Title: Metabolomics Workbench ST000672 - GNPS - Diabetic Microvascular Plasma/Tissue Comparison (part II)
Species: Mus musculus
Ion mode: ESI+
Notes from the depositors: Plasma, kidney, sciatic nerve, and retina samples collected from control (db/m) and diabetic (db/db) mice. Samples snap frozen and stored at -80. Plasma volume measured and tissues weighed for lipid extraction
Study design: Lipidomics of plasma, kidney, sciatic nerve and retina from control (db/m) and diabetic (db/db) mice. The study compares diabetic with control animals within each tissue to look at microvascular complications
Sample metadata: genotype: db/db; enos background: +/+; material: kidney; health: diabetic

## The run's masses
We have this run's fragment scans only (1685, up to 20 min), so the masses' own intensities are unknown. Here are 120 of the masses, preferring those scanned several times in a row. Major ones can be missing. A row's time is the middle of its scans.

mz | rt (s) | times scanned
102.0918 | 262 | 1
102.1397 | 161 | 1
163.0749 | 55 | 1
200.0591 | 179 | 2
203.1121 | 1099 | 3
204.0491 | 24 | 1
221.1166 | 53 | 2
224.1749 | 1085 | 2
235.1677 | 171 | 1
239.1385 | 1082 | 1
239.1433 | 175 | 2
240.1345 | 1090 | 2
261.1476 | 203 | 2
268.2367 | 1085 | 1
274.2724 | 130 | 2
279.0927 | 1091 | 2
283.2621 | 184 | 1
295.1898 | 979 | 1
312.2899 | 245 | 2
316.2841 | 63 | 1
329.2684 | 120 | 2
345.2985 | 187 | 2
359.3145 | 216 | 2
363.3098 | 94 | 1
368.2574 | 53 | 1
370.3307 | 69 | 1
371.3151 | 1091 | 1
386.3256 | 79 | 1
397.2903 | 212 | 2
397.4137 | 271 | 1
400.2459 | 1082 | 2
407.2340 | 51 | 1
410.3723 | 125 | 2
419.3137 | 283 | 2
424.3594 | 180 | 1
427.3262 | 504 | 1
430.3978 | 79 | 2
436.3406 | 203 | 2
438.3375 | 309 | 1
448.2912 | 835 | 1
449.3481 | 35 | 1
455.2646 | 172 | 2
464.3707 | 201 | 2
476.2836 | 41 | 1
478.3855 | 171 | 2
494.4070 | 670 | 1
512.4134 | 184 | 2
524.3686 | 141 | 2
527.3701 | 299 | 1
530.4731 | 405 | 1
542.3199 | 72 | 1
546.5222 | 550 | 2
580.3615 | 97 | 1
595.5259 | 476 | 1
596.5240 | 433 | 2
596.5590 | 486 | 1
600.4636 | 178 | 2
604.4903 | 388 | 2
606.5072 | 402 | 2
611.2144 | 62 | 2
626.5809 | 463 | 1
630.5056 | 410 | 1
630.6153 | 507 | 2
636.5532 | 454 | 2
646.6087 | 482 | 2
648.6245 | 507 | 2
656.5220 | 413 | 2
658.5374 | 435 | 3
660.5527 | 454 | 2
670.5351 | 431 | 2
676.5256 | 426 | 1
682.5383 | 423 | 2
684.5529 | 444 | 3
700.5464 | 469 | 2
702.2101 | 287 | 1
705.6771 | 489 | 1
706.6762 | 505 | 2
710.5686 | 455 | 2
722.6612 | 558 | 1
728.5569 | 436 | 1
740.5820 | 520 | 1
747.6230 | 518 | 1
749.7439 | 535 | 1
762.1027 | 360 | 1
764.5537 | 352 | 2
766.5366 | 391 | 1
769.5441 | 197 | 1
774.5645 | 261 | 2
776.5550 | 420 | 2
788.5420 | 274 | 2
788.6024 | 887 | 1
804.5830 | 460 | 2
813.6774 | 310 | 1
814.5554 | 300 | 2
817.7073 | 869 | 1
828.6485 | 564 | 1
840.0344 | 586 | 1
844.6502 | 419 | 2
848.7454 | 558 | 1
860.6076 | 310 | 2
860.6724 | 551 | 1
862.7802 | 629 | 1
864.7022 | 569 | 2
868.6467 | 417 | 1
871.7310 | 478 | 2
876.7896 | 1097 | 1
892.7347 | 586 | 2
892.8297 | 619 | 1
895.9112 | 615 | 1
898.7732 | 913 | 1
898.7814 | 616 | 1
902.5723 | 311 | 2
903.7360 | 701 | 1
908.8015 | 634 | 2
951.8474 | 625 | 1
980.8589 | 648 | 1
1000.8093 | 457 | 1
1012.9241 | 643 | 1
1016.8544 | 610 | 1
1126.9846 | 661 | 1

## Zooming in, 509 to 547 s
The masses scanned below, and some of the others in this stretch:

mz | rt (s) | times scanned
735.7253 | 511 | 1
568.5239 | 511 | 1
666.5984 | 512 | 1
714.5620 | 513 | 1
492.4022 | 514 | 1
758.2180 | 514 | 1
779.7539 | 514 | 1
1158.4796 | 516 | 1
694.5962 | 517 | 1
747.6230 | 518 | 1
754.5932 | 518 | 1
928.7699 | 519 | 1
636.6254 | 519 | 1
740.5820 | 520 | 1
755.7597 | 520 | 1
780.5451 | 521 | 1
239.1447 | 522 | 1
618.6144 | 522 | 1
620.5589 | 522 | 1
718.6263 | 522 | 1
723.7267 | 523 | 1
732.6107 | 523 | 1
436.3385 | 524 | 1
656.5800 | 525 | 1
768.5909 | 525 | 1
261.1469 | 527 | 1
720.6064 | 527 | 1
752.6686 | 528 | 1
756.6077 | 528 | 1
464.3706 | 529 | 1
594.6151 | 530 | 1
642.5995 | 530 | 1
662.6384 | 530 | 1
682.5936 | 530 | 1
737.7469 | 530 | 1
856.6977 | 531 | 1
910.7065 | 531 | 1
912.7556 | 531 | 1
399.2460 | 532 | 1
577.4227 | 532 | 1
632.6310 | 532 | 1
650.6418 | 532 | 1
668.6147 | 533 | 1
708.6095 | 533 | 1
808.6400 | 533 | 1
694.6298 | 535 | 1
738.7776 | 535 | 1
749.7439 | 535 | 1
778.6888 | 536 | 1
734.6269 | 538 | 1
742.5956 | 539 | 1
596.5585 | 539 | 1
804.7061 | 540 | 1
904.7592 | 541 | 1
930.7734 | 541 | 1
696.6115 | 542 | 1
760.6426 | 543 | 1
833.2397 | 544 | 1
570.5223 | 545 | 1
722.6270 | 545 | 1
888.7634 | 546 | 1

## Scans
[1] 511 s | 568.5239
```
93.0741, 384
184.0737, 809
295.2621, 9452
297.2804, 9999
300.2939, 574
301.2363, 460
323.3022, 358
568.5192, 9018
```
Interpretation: Formula candidates: C35H70NO4+ 0.42.

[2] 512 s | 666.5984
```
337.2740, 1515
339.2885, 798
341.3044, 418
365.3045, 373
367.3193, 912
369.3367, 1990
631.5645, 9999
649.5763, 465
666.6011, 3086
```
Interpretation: C41H80NO5+; most likely C41H76O5 as [M+NH4]+. No structure assigned. Class: Glycerolipids.
Assigned peaks:
337.2740 C21H37O3+
339.2885 C21H39O3+
341.3044 C21H41O3+
367.3193 C23H43O3+
369.3367 C23H45O3+
631.5645 C41H75O4+ (H2O + NH3 lost)
649.5763 C41H77O5+ (NH3 lost)
666.6011 C41H80NO5+ (precursor)

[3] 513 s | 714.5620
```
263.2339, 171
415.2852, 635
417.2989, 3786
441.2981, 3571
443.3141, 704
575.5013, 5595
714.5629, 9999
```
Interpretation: Tentative composition C44H76NO6+.
Chance of each structure for C44H72O6 [M+NH4]+:
CCCCCC=CCC=CCCCCCCCC(=O)OC(COC(=O)CCCCCCCCCCCCCCC)COC(=O)c1ccccc1 (in silico), p=12%
other, p=88%
Assigned peaks:
415.2852 C26H39O4+
417.2989 C26H41O4+
441.2981 C28H41O4+
443.3141 C28H43O4+
575.5013 C37H67O4+
714.5629 C44H76NO6+ (precursor)

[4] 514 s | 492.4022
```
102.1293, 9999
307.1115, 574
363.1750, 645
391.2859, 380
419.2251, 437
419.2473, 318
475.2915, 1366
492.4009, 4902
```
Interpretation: Tentative composition C30H54NO4+. This spectrum alone may not be enough to confirm it. Much of the strong signal is not assigned to this ion.

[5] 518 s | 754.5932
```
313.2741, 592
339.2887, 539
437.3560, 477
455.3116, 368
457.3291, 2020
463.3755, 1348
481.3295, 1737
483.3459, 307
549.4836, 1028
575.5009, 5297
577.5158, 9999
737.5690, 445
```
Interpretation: Tentative composition C45H81NNaO6+.
Assigned peaks:
313.2741 C19H37O3+
481.3295 C29H46NaO4+
549.4836 C33H66NaO4+
737.5690 C45H78NaO6+ (NH3 lost)

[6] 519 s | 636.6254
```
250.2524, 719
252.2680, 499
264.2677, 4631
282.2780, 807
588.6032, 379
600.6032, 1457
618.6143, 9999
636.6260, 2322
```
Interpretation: ceramide; Cer 18:1;O2/23:0; C41H81NO3; [M+H]+. Double-bond positions are not determined.
Assigned peaks:
250.2524 C17H32N+
252.2680 C17H34N+
264.2677 C18H34N+
282.2780 C18H36NO+
636.6260 C41H82NO3+ (precursor)

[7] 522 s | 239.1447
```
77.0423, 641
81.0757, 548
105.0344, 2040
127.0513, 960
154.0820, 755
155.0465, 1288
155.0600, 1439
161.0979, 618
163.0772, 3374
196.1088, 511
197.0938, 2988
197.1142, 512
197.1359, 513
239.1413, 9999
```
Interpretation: Losses from the precursor: C2H2O to 197.1359, C6H6 to 161.0979.

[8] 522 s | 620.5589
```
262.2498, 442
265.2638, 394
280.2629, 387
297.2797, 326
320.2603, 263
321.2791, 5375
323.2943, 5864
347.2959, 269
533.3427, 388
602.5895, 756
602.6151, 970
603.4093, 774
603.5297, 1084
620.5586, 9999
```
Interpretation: Tentative composition C39H74NO4+.
Assigned peaks:
280.2629 C18H34NO+
297.2797 C19H37O2+
320.2603 C20H34NO2+
321.2791 C21H37O2+
323.2943 C21H39O2+
347.2959 C23H39O2+
620.5586 C39H74NO4+ (precursor)

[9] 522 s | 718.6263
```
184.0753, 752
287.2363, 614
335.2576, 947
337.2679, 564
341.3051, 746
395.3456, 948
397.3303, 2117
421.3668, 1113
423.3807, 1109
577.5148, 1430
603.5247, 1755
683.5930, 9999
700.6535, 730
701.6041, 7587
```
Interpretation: Losses from the precursor: NH3 to 701.6041, H2O + NH3 to 683.5930.

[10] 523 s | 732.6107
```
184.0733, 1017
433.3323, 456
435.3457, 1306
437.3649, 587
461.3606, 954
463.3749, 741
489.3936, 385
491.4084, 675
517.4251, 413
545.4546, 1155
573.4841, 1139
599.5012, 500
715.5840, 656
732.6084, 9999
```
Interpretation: [M+NH4]+ of TG 42:4, C45H78O6 (rule-based lipid annotation).
Assigned peaks:
433.3323 C27H45O4+
435.3457 C27H47O4+
437.3649 C27H49O4+
461.3606 C29H49O4+
489.3936 C31H53O4+
491.4084 C31H55O4+
517.4251 C33H57O4+
545.4546 C35H61O4+
573.4841 C37H65O4+
599.5012 C39H67O4+
715.5840 C45H79O6+ (NH3 lost)
732.6084 C45H82NO6+ (precursor)

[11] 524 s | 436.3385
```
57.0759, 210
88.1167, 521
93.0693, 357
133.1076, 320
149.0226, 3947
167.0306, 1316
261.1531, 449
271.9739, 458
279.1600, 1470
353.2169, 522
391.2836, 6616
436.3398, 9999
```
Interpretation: C26H46NO4+; most likely C26H42O4 as [M+NH4]+. No structure assigned. Class: Benzene and substituted derivatives.
Assigned peaks:
93.0693 C7H9+
149.0226 C8H5O3+
279.1600 C16H23O4+
391.2836 C24H39O4+ (C2H7N lost)
436.3398 C26H46NO4+ (precursor)

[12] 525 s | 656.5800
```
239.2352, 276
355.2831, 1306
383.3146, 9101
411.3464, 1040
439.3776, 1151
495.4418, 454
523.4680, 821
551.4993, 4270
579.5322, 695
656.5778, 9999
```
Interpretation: C39H78NO6+; most likely C39H74O6 as [M+NH4]+. No structure assigned. Class: Glycerolipids.
Assigned peaks:
355.2831 C21H39O4+
383.3146 C23H43O4+
411.3464 C25H47O4+
439.3776 C27H51O4+
495.4418 C31H59O4+
579.5322 C37H71O4+ (C2H7NO2 lost)
656.5778 C39H78NO6+ (precursor)

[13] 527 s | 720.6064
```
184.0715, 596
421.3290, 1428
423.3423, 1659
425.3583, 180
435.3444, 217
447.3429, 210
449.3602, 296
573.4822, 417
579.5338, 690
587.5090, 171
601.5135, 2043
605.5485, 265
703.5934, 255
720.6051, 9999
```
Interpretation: triacylglycerol; TG 41:3; C44H78O6; [M+NH4]+.
Assigned peaks:
421.3290 C26H45O4+
435.3444 C27H47O4+
449.3602 C28H49O4+
579.5338 C37H71O4+
605.5485 C39H73O4+
720.6051 C44H82NO6+ (precursor)

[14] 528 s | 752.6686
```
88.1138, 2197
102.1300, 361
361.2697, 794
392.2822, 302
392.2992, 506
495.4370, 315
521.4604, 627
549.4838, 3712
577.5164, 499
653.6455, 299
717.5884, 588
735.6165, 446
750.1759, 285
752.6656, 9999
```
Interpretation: Tentative composition C46H90NO6+. This scan alone may not settle the call.

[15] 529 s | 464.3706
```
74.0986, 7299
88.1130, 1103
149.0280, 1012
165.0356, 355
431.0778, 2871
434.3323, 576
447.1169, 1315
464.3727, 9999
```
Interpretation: Tentative composition C28H50NO4+. This scan alone may not settle the call.

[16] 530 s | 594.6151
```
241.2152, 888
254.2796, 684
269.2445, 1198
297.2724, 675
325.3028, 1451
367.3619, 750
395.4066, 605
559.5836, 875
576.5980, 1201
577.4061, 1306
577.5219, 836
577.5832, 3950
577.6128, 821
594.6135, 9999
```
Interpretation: No annotation.

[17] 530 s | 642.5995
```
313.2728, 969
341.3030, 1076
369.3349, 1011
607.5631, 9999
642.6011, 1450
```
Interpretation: Tentative composition C39H80NO5+.
Assigned peaks:
313.2728 C19H37O3+
341.3030 C21H41O3+
369.3349 C23H45O3+
607.5631 C39H75O4+ (H2O + NH3 lost)
642.6011 C39H80NO5+ (precursor)

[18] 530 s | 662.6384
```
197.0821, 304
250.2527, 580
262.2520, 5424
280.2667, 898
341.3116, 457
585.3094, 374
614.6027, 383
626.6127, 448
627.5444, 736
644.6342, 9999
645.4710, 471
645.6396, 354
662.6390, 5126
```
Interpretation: Formula candidates: C43H84NO3+ 0.25.

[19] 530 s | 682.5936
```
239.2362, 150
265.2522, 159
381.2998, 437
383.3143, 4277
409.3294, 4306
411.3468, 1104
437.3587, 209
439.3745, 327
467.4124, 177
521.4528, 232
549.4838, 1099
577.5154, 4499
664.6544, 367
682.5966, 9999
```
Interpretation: triacylglycerol; TG 38:1; C41H76O6; [M+NH4]+. Only the total of carbons and double bonds is known.
Assigned peaks:
381.2998 C23H41O4+
383.3143 C23H43O4+
409.3294 C25H45O4+
411.3468 C25H47O4+
577.5154 C37H69O4+
682.5966 C41H80NO6+ (precursor)

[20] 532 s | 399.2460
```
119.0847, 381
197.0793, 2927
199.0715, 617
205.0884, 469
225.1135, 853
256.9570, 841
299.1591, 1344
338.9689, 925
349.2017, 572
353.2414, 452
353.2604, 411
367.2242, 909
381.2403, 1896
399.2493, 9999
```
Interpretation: Losses from the precursor: CH2O2 to 353.2414. Low-mass fragments fit 119.0847 C9H11+.

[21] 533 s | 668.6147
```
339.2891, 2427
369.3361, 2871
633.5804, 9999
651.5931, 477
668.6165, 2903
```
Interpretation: The fragments point to diacylglycerol: DG 18:1_20:0, C41H78O5, [M+NH4]+. Chain lengths come from the fragments; sn-positions and double-bond positions are open.
Assigned peaks:
339.2891 C21H39O3+
369.3361 C23H45O3+
633.5804 C41H77O4+ (H2O + NH3 lost)
651.5931 C41H79O5+ (NH3 lost)
668.6165 C41H82NO5+ (precursor)

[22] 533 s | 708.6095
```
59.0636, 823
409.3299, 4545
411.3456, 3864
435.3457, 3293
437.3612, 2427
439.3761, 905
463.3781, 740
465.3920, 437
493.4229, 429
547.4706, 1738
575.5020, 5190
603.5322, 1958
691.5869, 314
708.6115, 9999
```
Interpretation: [M+NH4]+ of TG 40:2, C43H78O6 (rule-based lipid annotation).
Assigned peaks:
409.3299 C25H45O4+
411.3456 C25H47O4+
435.3457 C27H47O4+
437.3612 C27H49O4+
439.3761 C27H51O4+
463.3781 C29H51O4+
465.3920 C29H53O4+
493.4229 C31H57O4+
547.4706 C35H63O4+
575.5020 C37H67O4+
603.5322 C39H71O4+
691.5869 C43H79O6+ (NH3 lost)
708.6115 C43H82NO6+ (precursor)

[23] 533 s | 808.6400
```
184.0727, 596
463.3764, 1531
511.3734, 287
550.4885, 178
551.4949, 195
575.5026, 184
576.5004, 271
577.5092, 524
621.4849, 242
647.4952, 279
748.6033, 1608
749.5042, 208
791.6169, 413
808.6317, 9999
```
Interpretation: The ion is best explained as C51H86NO6+.
Assigned peaks:
463.3764 C29H51O4+
575.5026 C37H67O4+
576.5004 C36H66NO4+
577.5092 C36H67NO4+•
621.4849 C41H65O4+
748.6033 C49H80O5+•
791.6169 C51H83O6+ (NH3 lost)

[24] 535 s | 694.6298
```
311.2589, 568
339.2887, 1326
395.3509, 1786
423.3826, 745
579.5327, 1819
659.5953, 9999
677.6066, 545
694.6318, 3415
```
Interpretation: C43H84NO5+; most likely C43H80O5 as [M+NH4]+. No structure assigned. Class: Glycerolipids.
Assigned peaks:
311.2589 C19H35O3+
339.2887 C21H39O3+
395.3509 C25H47O3+
423.3826 C27H51O3+
579.5327 C37H71O4+
659.5953 C43H79O4+ (H2O + NH3 lost)
677.6066 C43H81O5+ (NH3 lost)
694.6318 C43H84NO5+ (precursor)

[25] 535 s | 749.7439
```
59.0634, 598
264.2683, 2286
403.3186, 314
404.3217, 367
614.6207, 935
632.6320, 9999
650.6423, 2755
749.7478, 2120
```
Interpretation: [M+NH4]+ of Cer 48:2;O2, C48H93NO3.
Assigned peaks:
264.2683 C18H34N+
632.6320 C42H82NO2+
650.6423 C42H84NO3+ (C6H13N lost)
749.7478 C48H97N2O3+ (precursor)

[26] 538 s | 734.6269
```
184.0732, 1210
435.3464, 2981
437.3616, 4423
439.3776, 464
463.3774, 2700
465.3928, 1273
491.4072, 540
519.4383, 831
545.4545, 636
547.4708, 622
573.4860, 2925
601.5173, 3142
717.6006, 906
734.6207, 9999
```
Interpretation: Lipid: TG 42:3 (C45H80O6, [M+NH4]+). Sum composition; the individual chains are not resolved.
Assigned peaks:
435.3464 C27H47O4+
437.3616 C27H49O4+
439.3776 C27H51O4+
463.3774 C29H51O4+
465.3928 C29H53O4+
491.4072 C31H55O4+
519.4383 C33H59O4+
545.4545 C35H61O4+
547.4708 C35H63O4+
573.4860 C37H65O4+
601.5173 C39H69O4+
717.6006 C45H81O6+ (NH3 lost)
734.6207 C45H84NO6+ (precursor)

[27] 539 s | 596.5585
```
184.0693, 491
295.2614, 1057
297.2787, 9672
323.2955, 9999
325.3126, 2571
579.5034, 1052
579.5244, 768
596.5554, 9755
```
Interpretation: Formula candidates: C37H74NO4+ 0.83. Under C37H74NO4+: assigned ions: 323.2955 C21H39O2+, 297.2787 C19H37O2+, 295.2614 C19H35O2+.

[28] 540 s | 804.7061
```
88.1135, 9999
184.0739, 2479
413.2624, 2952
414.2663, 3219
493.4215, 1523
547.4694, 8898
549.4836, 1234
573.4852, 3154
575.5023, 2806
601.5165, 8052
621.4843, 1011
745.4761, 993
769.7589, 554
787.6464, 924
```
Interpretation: The ion is best explained as C50H94NO6+.
Assigned peaks:
547.4694 C35H63O4+
573.4852 C37H65O4+
575.5023 C37H67O4+
601.5165 C39H69O4+

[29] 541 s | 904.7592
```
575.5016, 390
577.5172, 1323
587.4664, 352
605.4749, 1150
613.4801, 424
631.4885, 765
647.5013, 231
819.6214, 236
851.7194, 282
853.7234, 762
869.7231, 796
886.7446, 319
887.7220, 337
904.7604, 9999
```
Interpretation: Ion formula C55H102NO8+; adduct and structure open. Class: Glycerolipids.
Assigned peaks:
575.5016 C37H67O4+
577.5172 C37H69O4+
587.4664 C37H63O5+
605.4749 C37H65O6+
851.7194 C51H97NO8+•
869.7231 C55H97O7+ (H2O + NH3 lost)
886.7446 C55H100NO7+ (H2O lost)
904.7604 C55H102NO8+ (precursor)

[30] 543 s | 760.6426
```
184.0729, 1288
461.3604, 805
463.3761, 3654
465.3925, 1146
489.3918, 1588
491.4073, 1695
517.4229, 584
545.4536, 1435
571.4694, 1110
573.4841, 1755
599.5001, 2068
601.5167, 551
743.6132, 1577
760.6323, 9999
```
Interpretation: [M+NH4]+ of TG 44:4, C47H82O6 (rule-based lipid annotation). Only the total of carbons and double bonds is known.
Assigned peaks:
461.3604 C29H49O4+
463.3761 C29H51O4+
465.3925 C29H53O4+
489.3918 C31H53O4+
491.4073 C31H55O4+
517.4229 C33H57O4+
545.4536 C35H61O4+
571.4694 C37H63O4+
573.4841 C37H65O4+
599.5001 C39H67O4+
601.5167 C39H69O4+

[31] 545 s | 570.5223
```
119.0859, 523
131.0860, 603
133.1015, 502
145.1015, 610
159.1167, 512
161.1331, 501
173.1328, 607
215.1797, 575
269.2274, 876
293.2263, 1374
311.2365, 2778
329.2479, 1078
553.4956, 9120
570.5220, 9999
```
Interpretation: Tentative composition C38H68NO2+.
Assigned peaks:
119.0859 C9H11+
131.0860 C10H11+
133.1015 C10H13+
145.1015 C11H13+
159.1167 C12H15+
161.1331 C12H17+
173.1328 C13H17+
215.1797 C16H23+
269.2274 C20H29+
293.2263 C22H29+
311.2365 C22H31O+
329.2479 C22H33O2+
553.4956 C38H65O2+ (NH3 lost)
570.5220 C38H68NO2+ (precursor)

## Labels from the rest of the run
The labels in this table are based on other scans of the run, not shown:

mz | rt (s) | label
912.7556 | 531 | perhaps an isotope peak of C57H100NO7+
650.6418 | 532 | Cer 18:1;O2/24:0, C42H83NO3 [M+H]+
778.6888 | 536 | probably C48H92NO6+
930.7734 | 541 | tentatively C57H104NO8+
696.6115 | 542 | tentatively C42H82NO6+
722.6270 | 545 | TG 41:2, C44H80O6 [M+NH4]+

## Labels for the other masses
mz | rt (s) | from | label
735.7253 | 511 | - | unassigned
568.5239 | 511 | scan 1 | unassigned
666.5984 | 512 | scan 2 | probably C41H76O5 [M+NH4]+
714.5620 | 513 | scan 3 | tentatively C44H76NO6+
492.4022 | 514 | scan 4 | tentatively C30H54NO4+ (the spectrum may be mixed)
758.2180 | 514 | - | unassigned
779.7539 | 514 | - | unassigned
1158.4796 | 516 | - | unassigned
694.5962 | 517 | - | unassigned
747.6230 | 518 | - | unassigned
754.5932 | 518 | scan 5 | tentatively C45H81NNaO6+
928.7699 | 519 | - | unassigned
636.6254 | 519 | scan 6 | Cer 18:1;O2/23:0, C41H81NO3 [M+H]+
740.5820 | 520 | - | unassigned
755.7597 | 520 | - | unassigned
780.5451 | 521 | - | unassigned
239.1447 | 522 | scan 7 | unassigned
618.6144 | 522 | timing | probably [M+H-H2O]+ of the molecule that gives 636.6254 (Cer 18:1;O2/23:0)
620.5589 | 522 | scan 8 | tentatively C39H74NO4+
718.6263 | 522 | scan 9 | unassigned
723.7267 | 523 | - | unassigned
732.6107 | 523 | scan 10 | TG 42:4, C45H78O6 [M+NH4]+
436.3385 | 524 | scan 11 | probably C26H42O4 [M+NH4]+
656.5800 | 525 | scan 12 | probably C39H74O6 [M+NH4]+
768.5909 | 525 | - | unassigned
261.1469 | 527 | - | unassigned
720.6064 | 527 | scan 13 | TG 41:3, C44H78O6 [M+NH4]+
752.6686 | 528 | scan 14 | tentatively C46H90NO6+
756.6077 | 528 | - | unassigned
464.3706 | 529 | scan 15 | tentatively C28H50NO4+
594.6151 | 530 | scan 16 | unassigned
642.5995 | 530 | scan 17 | tentatively C39H80NO5+
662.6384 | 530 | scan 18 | unassigned
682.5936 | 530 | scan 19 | TG 38:1, C41H76O6 [M+NH4]+
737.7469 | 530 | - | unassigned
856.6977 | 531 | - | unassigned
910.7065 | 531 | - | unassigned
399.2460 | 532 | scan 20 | unassigned
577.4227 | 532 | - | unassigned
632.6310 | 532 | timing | probably [M+H-H2O]+ of the molecule that gives 650.6418 (Cer 18:1;O2/24:0)
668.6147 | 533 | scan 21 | DG 18:1_20:0, C41H78O5 [M+NH4]+
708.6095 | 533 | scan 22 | TG 40:2, C43H78O6 [M+NH4]+
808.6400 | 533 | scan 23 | C51H86NO6+
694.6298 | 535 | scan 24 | probably C43H80O5 [M+NH4]+
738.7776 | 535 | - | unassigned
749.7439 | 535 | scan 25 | Cer 48:2;O2, C48H93NO3 [M+NH4]+
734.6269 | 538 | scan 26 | TG 42:3, C45H80O6 [M+NH4]+
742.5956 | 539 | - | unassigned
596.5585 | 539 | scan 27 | unassigned
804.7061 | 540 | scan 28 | C50H94NO6+
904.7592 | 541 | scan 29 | C55H102NO8+
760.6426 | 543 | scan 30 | TG 44:4, C47H82O6 [M+NH4]+
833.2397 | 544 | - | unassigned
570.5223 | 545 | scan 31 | tentatively C38H68NO2+
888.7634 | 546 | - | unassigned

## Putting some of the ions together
- At 519 s, 2 masses probably come from one molecule, Cer 18:1;O2/23:0 (C41H81NO3): 636.6254 [M+H]+ and 618.6144 [M+H-H2O]+.
- At 532 s, 2 masses probably come from one molecule, Cer 18:1;O2/24:0 (C42H83NO3): 650.6418 [M+H]+ and 632.6310 [M+H-H2O]+.